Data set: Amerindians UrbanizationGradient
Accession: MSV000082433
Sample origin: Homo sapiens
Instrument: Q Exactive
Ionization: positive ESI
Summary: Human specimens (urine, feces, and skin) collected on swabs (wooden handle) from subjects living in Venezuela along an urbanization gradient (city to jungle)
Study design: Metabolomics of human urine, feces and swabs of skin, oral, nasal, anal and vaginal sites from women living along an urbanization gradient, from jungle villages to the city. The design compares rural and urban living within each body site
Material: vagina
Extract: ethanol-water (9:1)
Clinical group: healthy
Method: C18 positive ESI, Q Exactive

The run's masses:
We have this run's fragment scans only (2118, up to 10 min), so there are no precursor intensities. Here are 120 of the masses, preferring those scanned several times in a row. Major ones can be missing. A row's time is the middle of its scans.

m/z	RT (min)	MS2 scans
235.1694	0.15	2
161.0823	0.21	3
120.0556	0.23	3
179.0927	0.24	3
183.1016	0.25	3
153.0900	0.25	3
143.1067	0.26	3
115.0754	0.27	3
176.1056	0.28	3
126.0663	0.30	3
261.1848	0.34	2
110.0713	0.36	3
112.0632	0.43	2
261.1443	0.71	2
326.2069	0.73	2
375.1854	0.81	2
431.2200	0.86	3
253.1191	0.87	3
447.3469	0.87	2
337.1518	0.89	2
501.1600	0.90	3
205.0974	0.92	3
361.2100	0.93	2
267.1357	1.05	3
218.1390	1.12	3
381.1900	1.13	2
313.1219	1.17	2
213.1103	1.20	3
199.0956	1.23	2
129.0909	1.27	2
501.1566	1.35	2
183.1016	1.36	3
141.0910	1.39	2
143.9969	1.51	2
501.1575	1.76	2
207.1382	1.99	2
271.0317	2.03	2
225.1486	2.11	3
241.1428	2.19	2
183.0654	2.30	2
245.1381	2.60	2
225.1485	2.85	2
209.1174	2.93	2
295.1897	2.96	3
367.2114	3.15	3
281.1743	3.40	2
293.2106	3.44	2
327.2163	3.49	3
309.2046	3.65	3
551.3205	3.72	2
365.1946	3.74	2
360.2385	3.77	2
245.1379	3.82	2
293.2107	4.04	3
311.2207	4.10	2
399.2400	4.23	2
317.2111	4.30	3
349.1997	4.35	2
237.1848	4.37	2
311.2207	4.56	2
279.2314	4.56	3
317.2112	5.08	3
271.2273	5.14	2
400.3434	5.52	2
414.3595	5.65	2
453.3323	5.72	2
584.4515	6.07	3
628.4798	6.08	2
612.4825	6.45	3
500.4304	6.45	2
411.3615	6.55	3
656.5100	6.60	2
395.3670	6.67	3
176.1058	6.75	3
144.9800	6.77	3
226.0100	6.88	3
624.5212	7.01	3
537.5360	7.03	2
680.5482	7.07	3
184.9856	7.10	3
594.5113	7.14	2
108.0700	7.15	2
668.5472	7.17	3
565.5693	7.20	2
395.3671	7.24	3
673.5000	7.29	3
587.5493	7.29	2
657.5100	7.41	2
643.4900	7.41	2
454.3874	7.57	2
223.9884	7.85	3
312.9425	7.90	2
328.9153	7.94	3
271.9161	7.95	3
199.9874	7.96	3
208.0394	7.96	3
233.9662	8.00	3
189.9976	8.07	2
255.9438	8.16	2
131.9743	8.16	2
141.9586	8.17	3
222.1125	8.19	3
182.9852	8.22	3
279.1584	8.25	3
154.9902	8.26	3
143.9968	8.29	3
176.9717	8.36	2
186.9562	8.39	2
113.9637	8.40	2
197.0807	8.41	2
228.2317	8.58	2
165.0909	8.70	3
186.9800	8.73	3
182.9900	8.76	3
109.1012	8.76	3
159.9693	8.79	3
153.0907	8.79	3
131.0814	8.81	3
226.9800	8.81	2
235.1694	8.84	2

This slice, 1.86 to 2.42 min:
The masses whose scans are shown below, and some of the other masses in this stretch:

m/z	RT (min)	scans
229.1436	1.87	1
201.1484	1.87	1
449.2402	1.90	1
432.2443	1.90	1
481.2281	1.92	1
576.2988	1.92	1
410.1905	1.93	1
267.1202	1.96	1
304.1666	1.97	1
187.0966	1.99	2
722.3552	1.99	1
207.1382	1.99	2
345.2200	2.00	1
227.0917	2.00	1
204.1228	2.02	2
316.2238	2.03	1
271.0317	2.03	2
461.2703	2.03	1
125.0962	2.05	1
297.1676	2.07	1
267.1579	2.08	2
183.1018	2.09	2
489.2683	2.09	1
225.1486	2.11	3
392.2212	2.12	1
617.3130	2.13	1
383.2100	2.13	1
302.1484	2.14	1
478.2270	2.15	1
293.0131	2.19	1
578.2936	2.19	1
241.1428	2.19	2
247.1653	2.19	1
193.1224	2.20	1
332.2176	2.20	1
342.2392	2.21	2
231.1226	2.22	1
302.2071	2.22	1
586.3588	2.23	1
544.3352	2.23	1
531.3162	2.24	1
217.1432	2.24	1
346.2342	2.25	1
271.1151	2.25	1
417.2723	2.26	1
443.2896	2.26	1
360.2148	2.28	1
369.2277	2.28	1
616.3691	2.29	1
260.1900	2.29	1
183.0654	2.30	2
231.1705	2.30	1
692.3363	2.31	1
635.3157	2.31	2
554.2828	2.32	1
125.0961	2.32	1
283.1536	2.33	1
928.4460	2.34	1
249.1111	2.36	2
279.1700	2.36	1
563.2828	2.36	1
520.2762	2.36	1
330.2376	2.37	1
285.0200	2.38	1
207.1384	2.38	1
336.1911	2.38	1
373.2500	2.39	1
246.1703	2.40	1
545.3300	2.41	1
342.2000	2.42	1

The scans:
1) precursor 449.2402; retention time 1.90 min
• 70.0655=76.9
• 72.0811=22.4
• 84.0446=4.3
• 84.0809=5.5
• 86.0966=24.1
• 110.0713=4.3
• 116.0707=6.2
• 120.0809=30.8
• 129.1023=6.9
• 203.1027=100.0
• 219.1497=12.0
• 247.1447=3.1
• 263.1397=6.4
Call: C22H33N4O6+; most likely C22H32N4O6 as [M+H]+. No structure assigned. Likely class: Polypeptides.
Ranked candidates for C22H32N4O6 [M+H]+:
- CC(C)C(N)C(=O)NC(Cc1ccccc1)C(=O)N1CCCC1C(=O)NC(CO)C(=O)O (in silico) (21%)
- none of these (79%)
Annotated peaks:
- 263.1397 C14H19N2O3+ (C8H14N2O3 lost)
- 219.1497 C13H19N2O+
- 203.1027 C8H15N2O4+
- 129.1023 C6H13N2O+
- 120.0809 C8H10N+
- 116.0707 C5H10NO2+
- 110.0713 C5H8N3+
- 86.0966 C5H12N+
- 84.0809 C5H10N+
- 84.0446 C4H6NO+
- 72.0811 C4H10N+
- 70.0655 C4H8N+

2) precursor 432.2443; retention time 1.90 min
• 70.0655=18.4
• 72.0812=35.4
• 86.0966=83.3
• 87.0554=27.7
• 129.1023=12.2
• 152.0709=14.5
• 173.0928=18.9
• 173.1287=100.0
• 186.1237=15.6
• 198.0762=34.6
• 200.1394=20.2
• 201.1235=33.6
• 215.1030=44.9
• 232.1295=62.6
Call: C18H34N5O7+; most likely C18H33N5O7 as [M+H]+. No structure assigned.
Ranked candidates for C18H33N5O7 [M+H]+:
- CC(C)CC(NC(=O)C(N)CO)C(=O)NC(CC(N)=O)C(=O)NC(C(=O)O)C(C)C (in silico) (9%)
- CCC(C)C(NC(=O)C(N)CO)C(=O)NC(CC(N)=O)C(=O)NC(C(=O)O)C(C)C (in silico) (3%)
- none of these (88%)
Annotated peaks:
- 232.1295 C9H18N3O4+
- 215.1030 C9H15N2O4+
- 201.1235 C9H17N2O3+
- 200.1394 C9H18N3O2+
- 198.0762 C9H12NO4+
- 186.1237 C8H16N3O2+
- 173.1287 C8H17N2O2+
- 173.0928 C7H13N2O3+
- 152.0709 C8H10NO2+
- 129.1023 C6H13N2O+
- 87.0554 C3H7N2O+
- 86.0966 C5H12N+
- 72.0812 C4H10N+
- 70.0655 C4H8N+

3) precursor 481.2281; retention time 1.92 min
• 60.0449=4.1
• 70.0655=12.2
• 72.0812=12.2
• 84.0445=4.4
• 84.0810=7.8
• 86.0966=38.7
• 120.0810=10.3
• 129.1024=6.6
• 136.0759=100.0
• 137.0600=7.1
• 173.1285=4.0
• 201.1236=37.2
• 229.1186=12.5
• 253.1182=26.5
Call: The ion is C22H33N4O8+. Likely class: Polypeptides.
Annotated peaks:
- 253.1182 C12H17N2O4+
- 229.1186 C10H17N2O4+
- 201.1236 C9H17N2O3+
- 173.1285 C8H17N2O2+
- 137.0600 C8H9O2+
- 136.0759 C8H10NO+
- 129.1024 C6H13N2O+
- 120.0810 C8H10N+
- 86.0966 C5H12N+
- 84.0810 C5H10N+
- 84.0445 C4H6NO+
- 72.0812 C4H10N+
- 70.0655 C4H8N+
- 60.0449 C2H6NO+

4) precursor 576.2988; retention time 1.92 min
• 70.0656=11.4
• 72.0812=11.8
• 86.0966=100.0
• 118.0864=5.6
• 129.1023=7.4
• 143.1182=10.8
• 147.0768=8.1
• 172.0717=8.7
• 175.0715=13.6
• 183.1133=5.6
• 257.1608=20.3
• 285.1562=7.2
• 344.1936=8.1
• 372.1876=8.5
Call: Fragments with one fitting formula: 143.1182 C7H15N2O+, 118.0864 C5H12NO2+, 86.0966 C5H12N+, 72.0812 C4H10N+, 70.0656 C4H8N+. Commonly read as 86.0966 (leucine or isoleucine immonium), though other structures fit. No formula scored well. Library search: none.

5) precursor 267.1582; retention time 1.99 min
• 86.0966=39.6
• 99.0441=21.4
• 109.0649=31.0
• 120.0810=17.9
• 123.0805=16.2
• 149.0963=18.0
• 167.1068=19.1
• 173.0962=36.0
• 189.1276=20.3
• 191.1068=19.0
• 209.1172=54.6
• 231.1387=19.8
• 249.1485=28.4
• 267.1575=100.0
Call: Precursor loses H2O to 249.1485. Fragments with one fitting formula: 120.0810 C8H10N+, 86.0966 C5H12N+. Commonly read as 120.0810 (phenylalanine immonium), 86.0966 (leucine or isoleucine immonium), though other structures fit. No formula scored well. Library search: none.

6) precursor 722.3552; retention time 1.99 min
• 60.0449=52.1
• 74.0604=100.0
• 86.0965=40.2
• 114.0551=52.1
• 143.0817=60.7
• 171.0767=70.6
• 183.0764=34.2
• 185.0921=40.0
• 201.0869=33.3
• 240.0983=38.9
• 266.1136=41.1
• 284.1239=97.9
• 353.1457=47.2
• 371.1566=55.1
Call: C29H52N7O14+; most likely C29H51N7O14 as [M+H]+. No structure assigned. Likely class: Carboxylic acids and derivatives.
Annotated peaks:
- 284.1239 C12H18N3O5+
- 201.0869 C8H13N2O4+
- 185.0921 C8H13N2O3+
- 183.0764 C8H11N2O3+
- 171.0767 C7H11N2O3+
- 143.0817 C6H11N2O2+
- 114.0551 C5H8NO2+
- 86.0965 C5H12N+
- 74.0604 C3H8NO+
- 60.0449 C2H6NO+

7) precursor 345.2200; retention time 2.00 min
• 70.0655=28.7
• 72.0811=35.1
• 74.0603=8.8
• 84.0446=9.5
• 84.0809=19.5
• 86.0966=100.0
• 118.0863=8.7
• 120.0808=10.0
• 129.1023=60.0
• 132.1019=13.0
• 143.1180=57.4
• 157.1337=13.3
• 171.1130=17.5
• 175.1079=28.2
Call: Fragments with one fitting formula: 120.0808 C8H10N+, 118.0863 C5H12NO2+, 86.0966 C5H12N+, 84.0809 C5H10N+, 84.0446 C4H6NO+, 74.0603 C3H8NO+, 72.0811 C4H10N+, 70.0655 C4H8N+. Commonly read as 86.0966 (leucine or isoleucine immonium), 84.0809 (lysine or pipecolate immonium), 70.0655 (proline immonium), though other structures fit. Formula candidates: C17H33N2O3S+, score 0.19. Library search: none.

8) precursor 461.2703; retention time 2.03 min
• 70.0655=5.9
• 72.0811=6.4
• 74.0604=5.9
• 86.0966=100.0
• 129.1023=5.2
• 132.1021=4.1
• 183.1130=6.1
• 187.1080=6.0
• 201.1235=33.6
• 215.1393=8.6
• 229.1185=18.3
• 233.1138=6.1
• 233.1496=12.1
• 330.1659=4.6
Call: Fragments with one fitting formula: 86.0966 C5H12N+, 74.0604 C3H8NO+, 72.0811 C4H10N+, 70.0655 C4H8N+. Commonly read as 86.0966 (leucine or isoleucine immonium), though other structures fit. No formula scored well. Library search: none.

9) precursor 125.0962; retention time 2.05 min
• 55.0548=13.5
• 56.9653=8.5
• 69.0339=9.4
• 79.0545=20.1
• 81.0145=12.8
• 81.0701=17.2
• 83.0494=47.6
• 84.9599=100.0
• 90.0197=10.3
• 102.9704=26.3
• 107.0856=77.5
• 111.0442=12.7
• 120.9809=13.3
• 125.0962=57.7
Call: C8H13O+; most likely C8H12O as [M+H]+. No structure assigned.
Annotated peaks:
- 125.0962 precursor
- 107.0856 C8H11+ (H2O lost)
- 83.0494 C5H7O+ (C3H6 lost)
- 81.0701 C6H9+ (C2H4O lost)
- 79.0545 C6H7+ (C2H6O lost)
- 69.0339 C4H5O+ (C4H8 lost)
- 55.0548 C4H7+ (C4H6O lost)

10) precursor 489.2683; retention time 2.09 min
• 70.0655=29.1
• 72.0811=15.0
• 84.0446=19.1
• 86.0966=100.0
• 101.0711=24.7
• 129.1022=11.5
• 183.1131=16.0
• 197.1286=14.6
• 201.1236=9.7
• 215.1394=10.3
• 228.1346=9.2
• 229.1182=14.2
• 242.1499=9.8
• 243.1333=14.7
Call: Fragments with one fitting formula: 101.0711 C4H9N2O+, 86.0966 C5H12N+, 84.0446 C4H6NO+, 72.0811 C4H10N+, 70.0655 C4H8N+. Commonly read as 86.0966 (leucine or isoleucine immonium), 84.0446 (glutamate or glutamine fragment), 70.0655 (proline immonium), though other structures fit. No formula scored well. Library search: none.

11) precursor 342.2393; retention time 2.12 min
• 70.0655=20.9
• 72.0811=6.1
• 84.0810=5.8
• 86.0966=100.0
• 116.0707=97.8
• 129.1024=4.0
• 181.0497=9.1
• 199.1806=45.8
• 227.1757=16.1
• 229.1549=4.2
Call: Tentatively Ile-Ile-Pro, CCC(C)C(N)C(=O)NC(C(=O)N1CCCC1C(=O)O)C(C)CC or a related isomer (C17H31N3O4, [M+H]+). Likely class: Carboxylic acids and derivatives.
Ranked candidates for C17H31N3O4 [M+H]+:
- Ile-Ile-Pro, CCC(C)C(N)C(=O)NC(C(=O)N1CCCC1C(=O)O)C(C)CC (25%)
- Ile-Leu-Pro, CCC(C)C(N)C(=O)NC(CC(C)C)C(=O)N1CCCC1C(=O)O (8%)
- Leu-Ile-Pro, CCC(C)C(NC(=O)C(N)CC(C)C)C(=O)N1CCCC1C(=O)O (5%)
- Leu-Leu-Pro, CC(C)CC(N)C(=O)NC(CC(C)C)C(=O)N1CCCC1C(=O)O (5%)
- none of these (57%)
Annotated peaks:
- 229.1549 C11H21N2O3+ (C6H11NO lost)
- 227.1757 C12H23N2O2+ (C5H9NO2 lost)
- 199.1806 C11H23N2O+ (C6H9NO3 lost)
- 181.0497 C9H9O4+
- 129.1024 C6H13N2O+
- 116.0707 C5H10NO2+
- 86.0966 C5H12N+
- 84.0810 C5H10N+
- 72.0811 C4H10N+
- 70.0655 C4H8N+

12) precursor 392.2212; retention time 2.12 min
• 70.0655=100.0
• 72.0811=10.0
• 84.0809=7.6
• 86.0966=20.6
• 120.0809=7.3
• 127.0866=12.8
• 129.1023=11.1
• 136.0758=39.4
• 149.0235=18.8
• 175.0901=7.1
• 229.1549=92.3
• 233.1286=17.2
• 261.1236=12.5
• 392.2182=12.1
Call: Tentative composition C17H34N3O5S+. A better scan would help confirm this.
Annotated peaks:
- 392.2182 precursor
- 229.1549 C11H21N2O3+ (C6H13NO2S lost)
- 175.0901 C7H15N2OS+
- 149.0235 C8H5O3+
- 136.0758 C8H10NO+
- 129.1023 C6H13N2O+
- 127.0866 C6H11N2O+
- 120.0809 C8H10N+
- 86.0966 C5H12N+
- 84.0809 C5H10N+
- 72.0811 C4H10N+
- 70.0655 C4H8N+

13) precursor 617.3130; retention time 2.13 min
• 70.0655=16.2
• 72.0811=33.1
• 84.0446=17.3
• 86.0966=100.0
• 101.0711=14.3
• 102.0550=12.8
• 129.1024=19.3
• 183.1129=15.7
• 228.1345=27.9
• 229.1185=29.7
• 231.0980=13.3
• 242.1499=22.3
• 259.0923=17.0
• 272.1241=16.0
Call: C26H45N6O11+; most likely C26H44N6O11 as [M+H]+. No structure assigned.
Annotated peaks:
- 272.1241 C11H18N3O5+
- 259.0923 C10H15N2O6+
- 242.1499 C11H20N3O3+
- 228.1345 C10H18N3O3+
- 183.1129 C9H15N2O2+
- 129.1024 C6H13N2O+
- 102.0550 C4H8NO2+
- 101.0711 C4H9N2O+
- 86.0966 C5H12N+
- 84.0446 C4H6NO+
- 72.0811 C4H10N+
- 70.0655 C4H8N+

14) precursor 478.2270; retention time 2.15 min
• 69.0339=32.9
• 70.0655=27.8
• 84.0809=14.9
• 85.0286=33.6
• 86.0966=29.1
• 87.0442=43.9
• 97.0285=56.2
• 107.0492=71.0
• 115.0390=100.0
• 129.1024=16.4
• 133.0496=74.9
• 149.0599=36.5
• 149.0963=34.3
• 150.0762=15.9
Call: The ion is C21H36NO11+. Likely class: Fatty Acyls.
Annotated peaks:
- 150.0762 C5H12NO4+
- 149.0963 C10H13O+
- 149.0599 C9H9O2+
- 133.0496 C5H9O4+
- 115.0390 C5H7O3+
- 107.0492 C7H7O+
- 97.0285 C5H5O2+
- 87.0442 C4H7O2+
- 85.0286 C4H5O2+
- 69.0339 C4H5O+

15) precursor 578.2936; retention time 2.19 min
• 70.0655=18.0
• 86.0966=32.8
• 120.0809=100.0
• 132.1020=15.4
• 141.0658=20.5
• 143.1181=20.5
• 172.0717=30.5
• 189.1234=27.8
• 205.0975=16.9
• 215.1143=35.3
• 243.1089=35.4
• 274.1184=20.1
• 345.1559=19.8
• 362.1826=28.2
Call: Fragments with one fitting formula: 141.0658 C6H9N2O2+, 120.0809 C8H10N+, 86.0966 C5H12N+, 70.0655 C4H8N+. Commonly read as 120.0809 (phenylalanine immonium), 86.0966 (leucine or isoleucine immonium), 70.0655 (proline immonium), though other structures fit. No formula scored well. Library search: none.

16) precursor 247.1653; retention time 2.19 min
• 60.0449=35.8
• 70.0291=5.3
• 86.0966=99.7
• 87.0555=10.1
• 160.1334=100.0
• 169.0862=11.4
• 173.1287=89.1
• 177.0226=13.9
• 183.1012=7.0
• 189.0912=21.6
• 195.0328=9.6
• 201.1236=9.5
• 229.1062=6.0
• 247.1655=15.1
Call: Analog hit: Ser-Ile | CCC(C)C(NC(=O)C(N)CO)C(=O)O | [M+H]+ | delta +28.0313 | +C2H4. Likely C11H22N2O4, observed as [M+H]+. The formula is firmer than the structure.
Annotated peaks:
- 247.1655 precursor
- 201.1236 C9H17N2O3+ (C2H6O lost)
- 173.1287 C8H17N2O2+ (C3H6O2 lost)
- 160.1334 C8H18NO2+ (C3H5NO2 lost)
- 87.0555 C3H7N2O+ (C8H16O3 lost)
- 86.0966 C5H12N+ (C6H11NO4 lost)
- 60.0449 C2H6NO+ (C9H17NO3 lost)

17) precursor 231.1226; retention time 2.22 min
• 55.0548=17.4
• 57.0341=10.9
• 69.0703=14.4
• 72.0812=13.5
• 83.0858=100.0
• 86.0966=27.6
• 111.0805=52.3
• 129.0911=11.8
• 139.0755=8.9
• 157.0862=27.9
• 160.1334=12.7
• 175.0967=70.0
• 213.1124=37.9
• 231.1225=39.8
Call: Precursor loses H2O to 213.1124, C6H10O5 to 69.0703. Fragments with one fitting formula: 86.0966 C5H12N+, 83.0858 C6H11+, 72.0812 C4H10N+, 69.0703 C5H9+, 57.0341 C3H5O+, 55.0548 C4H7+. Commonly read as 86.0966 (leucine or isoleucine immonium), though other structures fit. No formula scored well. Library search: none.

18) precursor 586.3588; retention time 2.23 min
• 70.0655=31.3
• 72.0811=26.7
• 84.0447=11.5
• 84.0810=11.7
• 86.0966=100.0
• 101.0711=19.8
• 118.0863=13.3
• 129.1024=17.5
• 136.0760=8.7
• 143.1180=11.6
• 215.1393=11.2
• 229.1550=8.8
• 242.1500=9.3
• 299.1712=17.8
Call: Tentative composition C26H48N7O8+. A better scan would help confirm this.
Annotated peaks:
- 242.1500 C11H20N3O3+
- 229.1550 C11H21N2O3+
- 215.1393 C10H19N2O3+
- 143.1180 C7H15N2O+
- 136.0760 C8H10NO+
- 129.1024 C6H13N2O+
- 118.0863 C5H12NO2+
- 101.0711 C4H9N2O+
- 86.0966 C5H12N+
- 84.0810 C5H10N+
- 84.0447 C4H6NO+
- 72.0811 C4H10N+
- 70.0655 C4H8N+

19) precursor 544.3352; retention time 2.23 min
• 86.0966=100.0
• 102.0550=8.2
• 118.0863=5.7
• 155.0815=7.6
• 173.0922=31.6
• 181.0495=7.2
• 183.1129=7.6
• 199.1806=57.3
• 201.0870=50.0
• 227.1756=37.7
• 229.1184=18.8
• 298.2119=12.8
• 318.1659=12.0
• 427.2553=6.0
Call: C25H46N5O8+; most likely C25H45N5O8 as [M+H]+. No structure assigned.
Annotated peaks:
- 427.2553 C20H35N4O6+ (C5H11NO2 lost)
- 318.1659 C13H24N3O6+
- 298.2119 C15H28N3O3+
- 229.1184 C10H17N2O4+
- 227.1756 C12H23N2O2+
- 201.0870 C8H13N2O4+
- 199.1806 C11H23N2O+
- 183.1129 C9H15N2O2+
- 181.0495 C9H9O4+
- 173.0922 C7H13N2O3+
- 155.0815 C7H11N2O2+
- 118.0863 C5H12NO2+
- 102.0550 C4H8NO2+
- 86.0966 C5H12N+

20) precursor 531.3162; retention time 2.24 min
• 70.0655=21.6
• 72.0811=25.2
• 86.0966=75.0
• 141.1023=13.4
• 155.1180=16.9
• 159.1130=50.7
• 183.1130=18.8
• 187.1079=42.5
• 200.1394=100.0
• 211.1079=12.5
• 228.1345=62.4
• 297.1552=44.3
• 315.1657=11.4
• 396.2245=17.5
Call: Fragments with one fitting formula: 86.0966 C5H12N+, 72.0811 C4H10N+, 70.0655 C4H8N+. Commonly read as 86.0966 (leucine or isoleucine immonium), 70.0655 (proline immonium), though other structures fit. No formula scored well. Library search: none.

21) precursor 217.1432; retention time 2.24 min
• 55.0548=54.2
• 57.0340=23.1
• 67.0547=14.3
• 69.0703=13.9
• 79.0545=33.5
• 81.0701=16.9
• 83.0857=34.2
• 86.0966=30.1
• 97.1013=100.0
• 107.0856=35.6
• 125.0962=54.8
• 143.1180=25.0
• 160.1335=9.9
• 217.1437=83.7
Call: Fragments with one fitting formula: 97.1013 C7H13+, 86.0966 C5H12N+, 83.0857 C6H11+, 81.0701 C6H9+, 69.0703 C5H9+, 67.0547 C5H7+, 57.0340 C3H5O+, 55.0548 C4H7+. Commonly read as 86.0966 (leucine or isoleucine immonium), though other structures fit. No formula scored well. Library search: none.

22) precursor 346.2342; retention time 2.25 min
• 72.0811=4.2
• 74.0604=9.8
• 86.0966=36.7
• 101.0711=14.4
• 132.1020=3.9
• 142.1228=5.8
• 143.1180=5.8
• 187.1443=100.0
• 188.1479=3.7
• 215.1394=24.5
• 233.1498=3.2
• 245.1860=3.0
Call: C16H32N3O5+; most likely C16H31N3O5 as [M+H]+. No structure assigned. Likely class: Polypeptides.
Ranked candidates for C16H31N3O5 [M+H]+:
- Thr-Ile-Ile, CCC(C)C(NC(=O)C(NC(=O)C(N)C(C)O)C(C)CC)C(=O)O (13%)
- Thr-Ile-Leu, CCC(C)C(NC(=O)C(N)C(C)O)C(=O)NC(CC(C)C)C(=O)O (7%)
- Thr-Leu-Ile, CCC(C)C(NC(=O)C(CC(C)C)NC(=O)C(N)C(C)O)C(=O)O (5%)
- none of these (75%)
Annotated peaks:
- 215.1394 C10H19N2O3+ (C6H13NO2 lost)
- 187.1443 C9H19N2O2+ (C7H13NO3 lost)
- 143.1180 C7H15N2O+
- 142.1228 C8H16NO+
- 101.0711 C4H9N2O+
- 86.0966 C5H12N+
- 74.0604 C3H8NO+
- 72.0811 C4H10N+

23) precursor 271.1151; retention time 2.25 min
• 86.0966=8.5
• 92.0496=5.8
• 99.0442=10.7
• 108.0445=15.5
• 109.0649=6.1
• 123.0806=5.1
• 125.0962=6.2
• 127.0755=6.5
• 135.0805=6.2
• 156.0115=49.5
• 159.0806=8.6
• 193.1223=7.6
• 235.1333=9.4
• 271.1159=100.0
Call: Fragments with one fitting formula: 92.0496 C6H6N+, 86.0966 C5H12N+. Commonly read as 86.0966 (leucine or isoleucine immonium), though other structures fit. No formula scored well. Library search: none.

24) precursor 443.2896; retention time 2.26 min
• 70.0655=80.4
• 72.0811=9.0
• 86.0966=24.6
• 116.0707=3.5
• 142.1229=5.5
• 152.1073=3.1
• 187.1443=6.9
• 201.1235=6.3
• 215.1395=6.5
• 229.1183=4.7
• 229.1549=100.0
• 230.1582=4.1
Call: C21H39N4O6+; most likely C21H38N4O6 as [M+H]+. No structure assigned.
Annotated peaks:
- 229.1549 C11H21N2O3+
- 229.1183 C10H17N2O4+
- 215.1395 C10H19N2O3+
- 201.1235 C9H17N2O3+
- 187.1443 C9H19N2O2+
- 142.1229 C8H16NO+
- 86.0966 C5H12N+
- 72.0811 C4H10N+
- 70.0655 C4H8N+

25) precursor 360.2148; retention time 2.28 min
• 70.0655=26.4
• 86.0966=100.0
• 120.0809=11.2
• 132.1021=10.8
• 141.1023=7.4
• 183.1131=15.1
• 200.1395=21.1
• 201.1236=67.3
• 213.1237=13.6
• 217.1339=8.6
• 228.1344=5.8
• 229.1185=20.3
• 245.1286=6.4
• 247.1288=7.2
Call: C16H30N3O6+; most likely C16H29N3O6 as [M+H]+. No structure assigned.
Ranked candidates for C16H29N3O6 [M+H]+:
- Ile-Asp-Ile, CCC(C)C(N)C(=O)NC(CC(=O)O)C(=O)NC(C(=O)O)C(C)CC (13%)
- Leu-Asp-Ile, CCC(C)C(NC(=O)C(CC(=O)O)NC(=O)C(N)CC(C)C)C(=O)O (8%)
- Ile-Asp-Leu, CCC(C)C(N)C(=O)NC(CC(=O)O)C(=O)NC(CC(C)C)C(=O)O (6%)
- Leu-Asp-Leu, CC(C)CC(N)C(=O)NC(CC(=O)O)C(=O)NC(CC(C)C)C(=O)O (6%)
- none of these (67%)
Annotated peaks:
- 247.1288 C10H19N2O5+ (C6H11NO lost)
- 245.1286 C14H17N2O2+
- 229.1185 C10H17N2O4+ (C6H13NO2 lost)
- 228.1344 C10H18N3O3+ (C6H12O3 lost)
- 217.1339 C13H17N2O+
- 213.1237 C10H17N2O3+ (C6H13NO3 lost)
- 201.1236 C9H17N2O3+ (C7H13NO3 lost)
- 200.1395 C9H18N3O2+ (C7H12O4 lost)
- 183.1131 C9H15N2O2+ (C7H15NO4 lost)
- 141.1023 C7H13N2O+
- 132.1021 C6H14NO2+
- 120.0809 C8H10N+
- 86.0966 C5H12N+
- 70.0655 C4H8N+

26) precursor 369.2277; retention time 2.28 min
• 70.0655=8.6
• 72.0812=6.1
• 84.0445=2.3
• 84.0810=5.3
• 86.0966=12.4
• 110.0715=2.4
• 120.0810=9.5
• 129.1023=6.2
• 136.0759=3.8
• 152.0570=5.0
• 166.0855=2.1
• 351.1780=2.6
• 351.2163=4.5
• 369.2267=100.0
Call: Precursor loses H2O to 351.2163. Fragments with one fitting formula: 120.0810 C8H10N+, 86.0966 C5H12N+, 84.0810 C5H10N+, 84.0445 C4H6NO+, 72.0812 C4H10N+, 70.0655 C4H8N+. Commonly read as 120.0810 (phenylalanine immonium), 86.0966 (leucine or isoleucine immonium), 84.0810 (lysine or pipecolate immonium), though other structures fit. Formula candidates: C21H29N4O2+, score 0.26. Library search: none.

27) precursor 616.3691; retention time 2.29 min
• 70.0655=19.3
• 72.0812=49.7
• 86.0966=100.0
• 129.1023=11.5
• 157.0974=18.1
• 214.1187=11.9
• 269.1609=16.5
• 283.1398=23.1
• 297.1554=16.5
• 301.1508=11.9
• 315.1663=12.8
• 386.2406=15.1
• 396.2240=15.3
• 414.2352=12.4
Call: Fragments with one fitting formula: 86.0966 C5H12N+, 72.0812 C4H10N+, 70.0655 C4H8N+. Commonly read as 70.0655 (proline immonium), though other structures fit. No formula scored well. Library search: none.

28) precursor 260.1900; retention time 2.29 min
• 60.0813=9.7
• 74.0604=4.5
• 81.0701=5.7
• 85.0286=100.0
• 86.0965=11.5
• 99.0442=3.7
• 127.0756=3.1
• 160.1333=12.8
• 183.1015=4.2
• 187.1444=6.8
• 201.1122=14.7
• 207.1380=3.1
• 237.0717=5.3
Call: Fragments with one fitting formula: 86.0965 C5H12N+, 81.0701 C6H9+, 60.0813 C3H10N+. No formula scored well. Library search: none.

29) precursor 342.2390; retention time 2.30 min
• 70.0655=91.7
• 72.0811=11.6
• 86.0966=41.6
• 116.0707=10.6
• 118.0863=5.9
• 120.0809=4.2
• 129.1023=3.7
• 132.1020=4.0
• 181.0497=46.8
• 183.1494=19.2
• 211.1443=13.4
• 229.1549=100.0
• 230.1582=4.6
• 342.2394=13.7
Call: [M+H]+ of C17H31N3O4: diprotin A, CCC(C)C(N)C(=O)N1CCCC1C(=O)NC(C(=O)O)C(C)CC, or an isomer much like it. Likely class: Carboxylic acids and derivatives.
Ranked candidates for C17H31N3O4 [M+H]+:
- diprotin A, CCC(C)C(N)C(=O)N1CCCC1C(=O)NC(C(=O)O)C(C)CC (14%)
- Leu-Pro-Ile, CCC(C)C(NC(=O)C1CCCN1C(=O)C(N)CC(C)C)C(=O)O (4%)
- Ile-Pro-Leu, CCC(C)C(N)C(=O)N1CCCC1C(=O)NC(CC(C)C)C(=O)O (4%)
- none of these (78%)
Annotated peaks:
- 342.2394 precursor
- 229.1549 C11H21N2O3+ (C6H11NO lost)
- 211.1443 C11H19N2O2+ (C6H13NO2 lost)
- 183.1494 C10H19N2O+ (C7H13NO3 lost)
- 181.0497 C9H9O4+
- 120.0809 C8H10N+
- 118.0863 C5H12NO2+
- 116.0707 C5H10NO2+
- 86.0966 C5H12N+
- 72.0811 C4H10N+
- 70.0655 C4H8N+

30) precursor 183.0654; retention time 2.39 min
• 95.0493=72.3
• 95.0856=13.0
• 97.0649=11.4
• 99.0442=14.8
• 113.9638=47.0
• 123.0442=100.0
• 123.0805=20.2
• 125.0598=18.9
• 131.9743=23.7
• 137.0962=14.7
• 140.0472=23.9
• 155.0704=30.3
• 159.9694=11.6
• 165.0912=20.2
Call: Tentatively Syringaldehyde, COc1cc(C=O)cc(OC)c1O or a related isomer (C9H10O4, [M+H]+). Likely class: Phenols.
Ranked candidates for C9H10O4 [M+H]+:
- Syringaldehyde, COc1cc(C=O)cc(OC)c1O (11%)
- none of these (89%)
Annotated peaks:
- 155.0704 C8H11O3+ (CO lost)
- 140.0472 C7H8O3+•
- 125.0598 C7H9O2+ (C2H2O2 lost)
- 123.0442 C7H7O2+ (C2H4O2 lost)
- 99.0442 C5H7O2+ (C4H4O2 lost)
- 97.0649 C6H9O+ (C3H2O3 lost)
- 95.0856 C7H11+ (C2O4 lost)
- 95.0493 C6H7O+ (C3H4O3 lost)

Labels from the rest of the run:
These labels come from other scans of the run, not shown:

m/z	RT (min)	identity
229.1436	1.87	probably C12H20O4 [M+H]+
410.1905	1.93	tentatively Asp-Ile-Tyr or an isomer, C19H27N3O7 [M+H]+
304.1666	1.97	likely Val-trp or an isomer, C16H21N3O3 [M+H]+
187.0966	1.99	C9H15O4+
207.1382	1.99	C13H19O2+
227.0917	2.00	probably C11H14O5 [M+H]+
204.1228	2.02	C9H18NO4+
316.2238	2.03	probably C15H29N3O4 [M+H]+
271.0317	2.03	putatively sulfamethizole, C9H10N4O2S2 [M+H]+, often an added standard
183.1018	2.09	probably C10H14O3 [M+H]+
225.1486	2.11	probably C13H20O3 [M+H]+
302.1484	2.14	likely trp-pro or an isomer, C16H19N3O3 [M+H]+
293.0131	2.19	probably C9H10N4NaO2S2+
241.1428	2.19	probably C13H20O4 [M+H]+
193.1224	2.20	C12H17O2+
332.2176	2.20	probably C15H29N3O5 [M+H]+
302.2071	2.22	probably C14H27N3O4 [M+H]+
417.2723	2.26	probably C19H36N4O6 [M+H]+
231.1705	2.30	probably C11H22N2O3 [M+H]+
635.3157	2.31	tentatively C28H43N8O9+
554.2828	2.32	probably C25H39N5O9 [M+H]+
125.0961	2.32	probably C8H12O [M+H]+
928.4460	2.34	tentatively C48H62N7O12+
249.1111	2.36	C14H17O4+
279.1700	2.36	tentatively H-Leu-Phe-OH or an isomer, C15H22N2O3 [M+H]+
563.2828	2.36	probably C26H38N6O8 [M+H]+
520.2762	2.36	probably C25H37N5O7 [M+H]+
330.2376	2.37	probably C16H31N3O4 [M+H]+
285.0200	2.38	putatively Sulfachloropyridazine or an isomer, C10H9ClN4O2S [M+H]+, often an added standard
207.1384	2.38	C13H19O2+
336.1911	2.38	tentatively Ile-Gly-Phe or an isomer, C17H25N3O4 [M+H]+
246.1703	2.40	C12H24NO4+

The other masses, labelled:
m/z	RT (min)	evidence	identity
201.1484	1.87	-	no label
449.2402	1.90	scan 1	probably C22H32N4O6 [M+H]+
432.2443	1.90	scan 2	probably C18H33N5O7 [M+H]+
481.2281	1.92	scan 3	C22H33N4O8+
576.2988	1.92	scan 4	no label
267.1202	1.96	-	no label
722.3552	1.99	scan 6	probably C29H51N7O14 [M+H]+
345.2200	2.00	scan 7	no label
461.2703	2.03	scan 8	no label
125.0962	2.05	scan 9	probably C8H12O [M+H]+
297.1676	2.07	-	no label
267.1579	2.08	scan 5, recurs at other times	no label (perhaps background, or a peak's tail)
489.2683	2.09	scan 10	no label
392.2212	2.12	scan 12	tentatively C17H34N3O5S+
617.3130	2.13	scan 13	probably C26H44N6O11 [M+H]+
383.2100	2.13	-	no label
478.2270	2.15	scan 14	C21H36NO11+
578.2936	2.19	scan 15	no label
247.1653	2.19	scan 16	probably C11H22N2O4 [M+H]+
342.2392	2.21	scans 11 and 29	diprotin A or an isomer, C17H31N3O4 [M+H]+
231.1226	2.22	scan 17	no label
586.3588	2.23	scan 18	tentatively C26H48N7O8+
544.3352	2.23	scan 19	probably C25H45N5O8 [M+H]+
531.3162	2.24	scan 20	no label
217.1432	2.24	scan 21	no label
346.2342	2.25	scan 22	probably C16H31N3O5 [M+H]+
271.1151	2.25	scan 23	no label
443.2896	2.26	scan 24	probably C21H38N4O6 [M+H]+
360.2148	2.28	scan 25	probably C16H29N3O6 [M+H]+
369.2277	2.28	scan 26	no label
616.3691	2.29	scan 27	no label
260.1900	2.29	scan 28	no label
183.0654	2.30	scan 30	tentatively Syringaldehyde or an isomer, C9H10O4 [M+H]+
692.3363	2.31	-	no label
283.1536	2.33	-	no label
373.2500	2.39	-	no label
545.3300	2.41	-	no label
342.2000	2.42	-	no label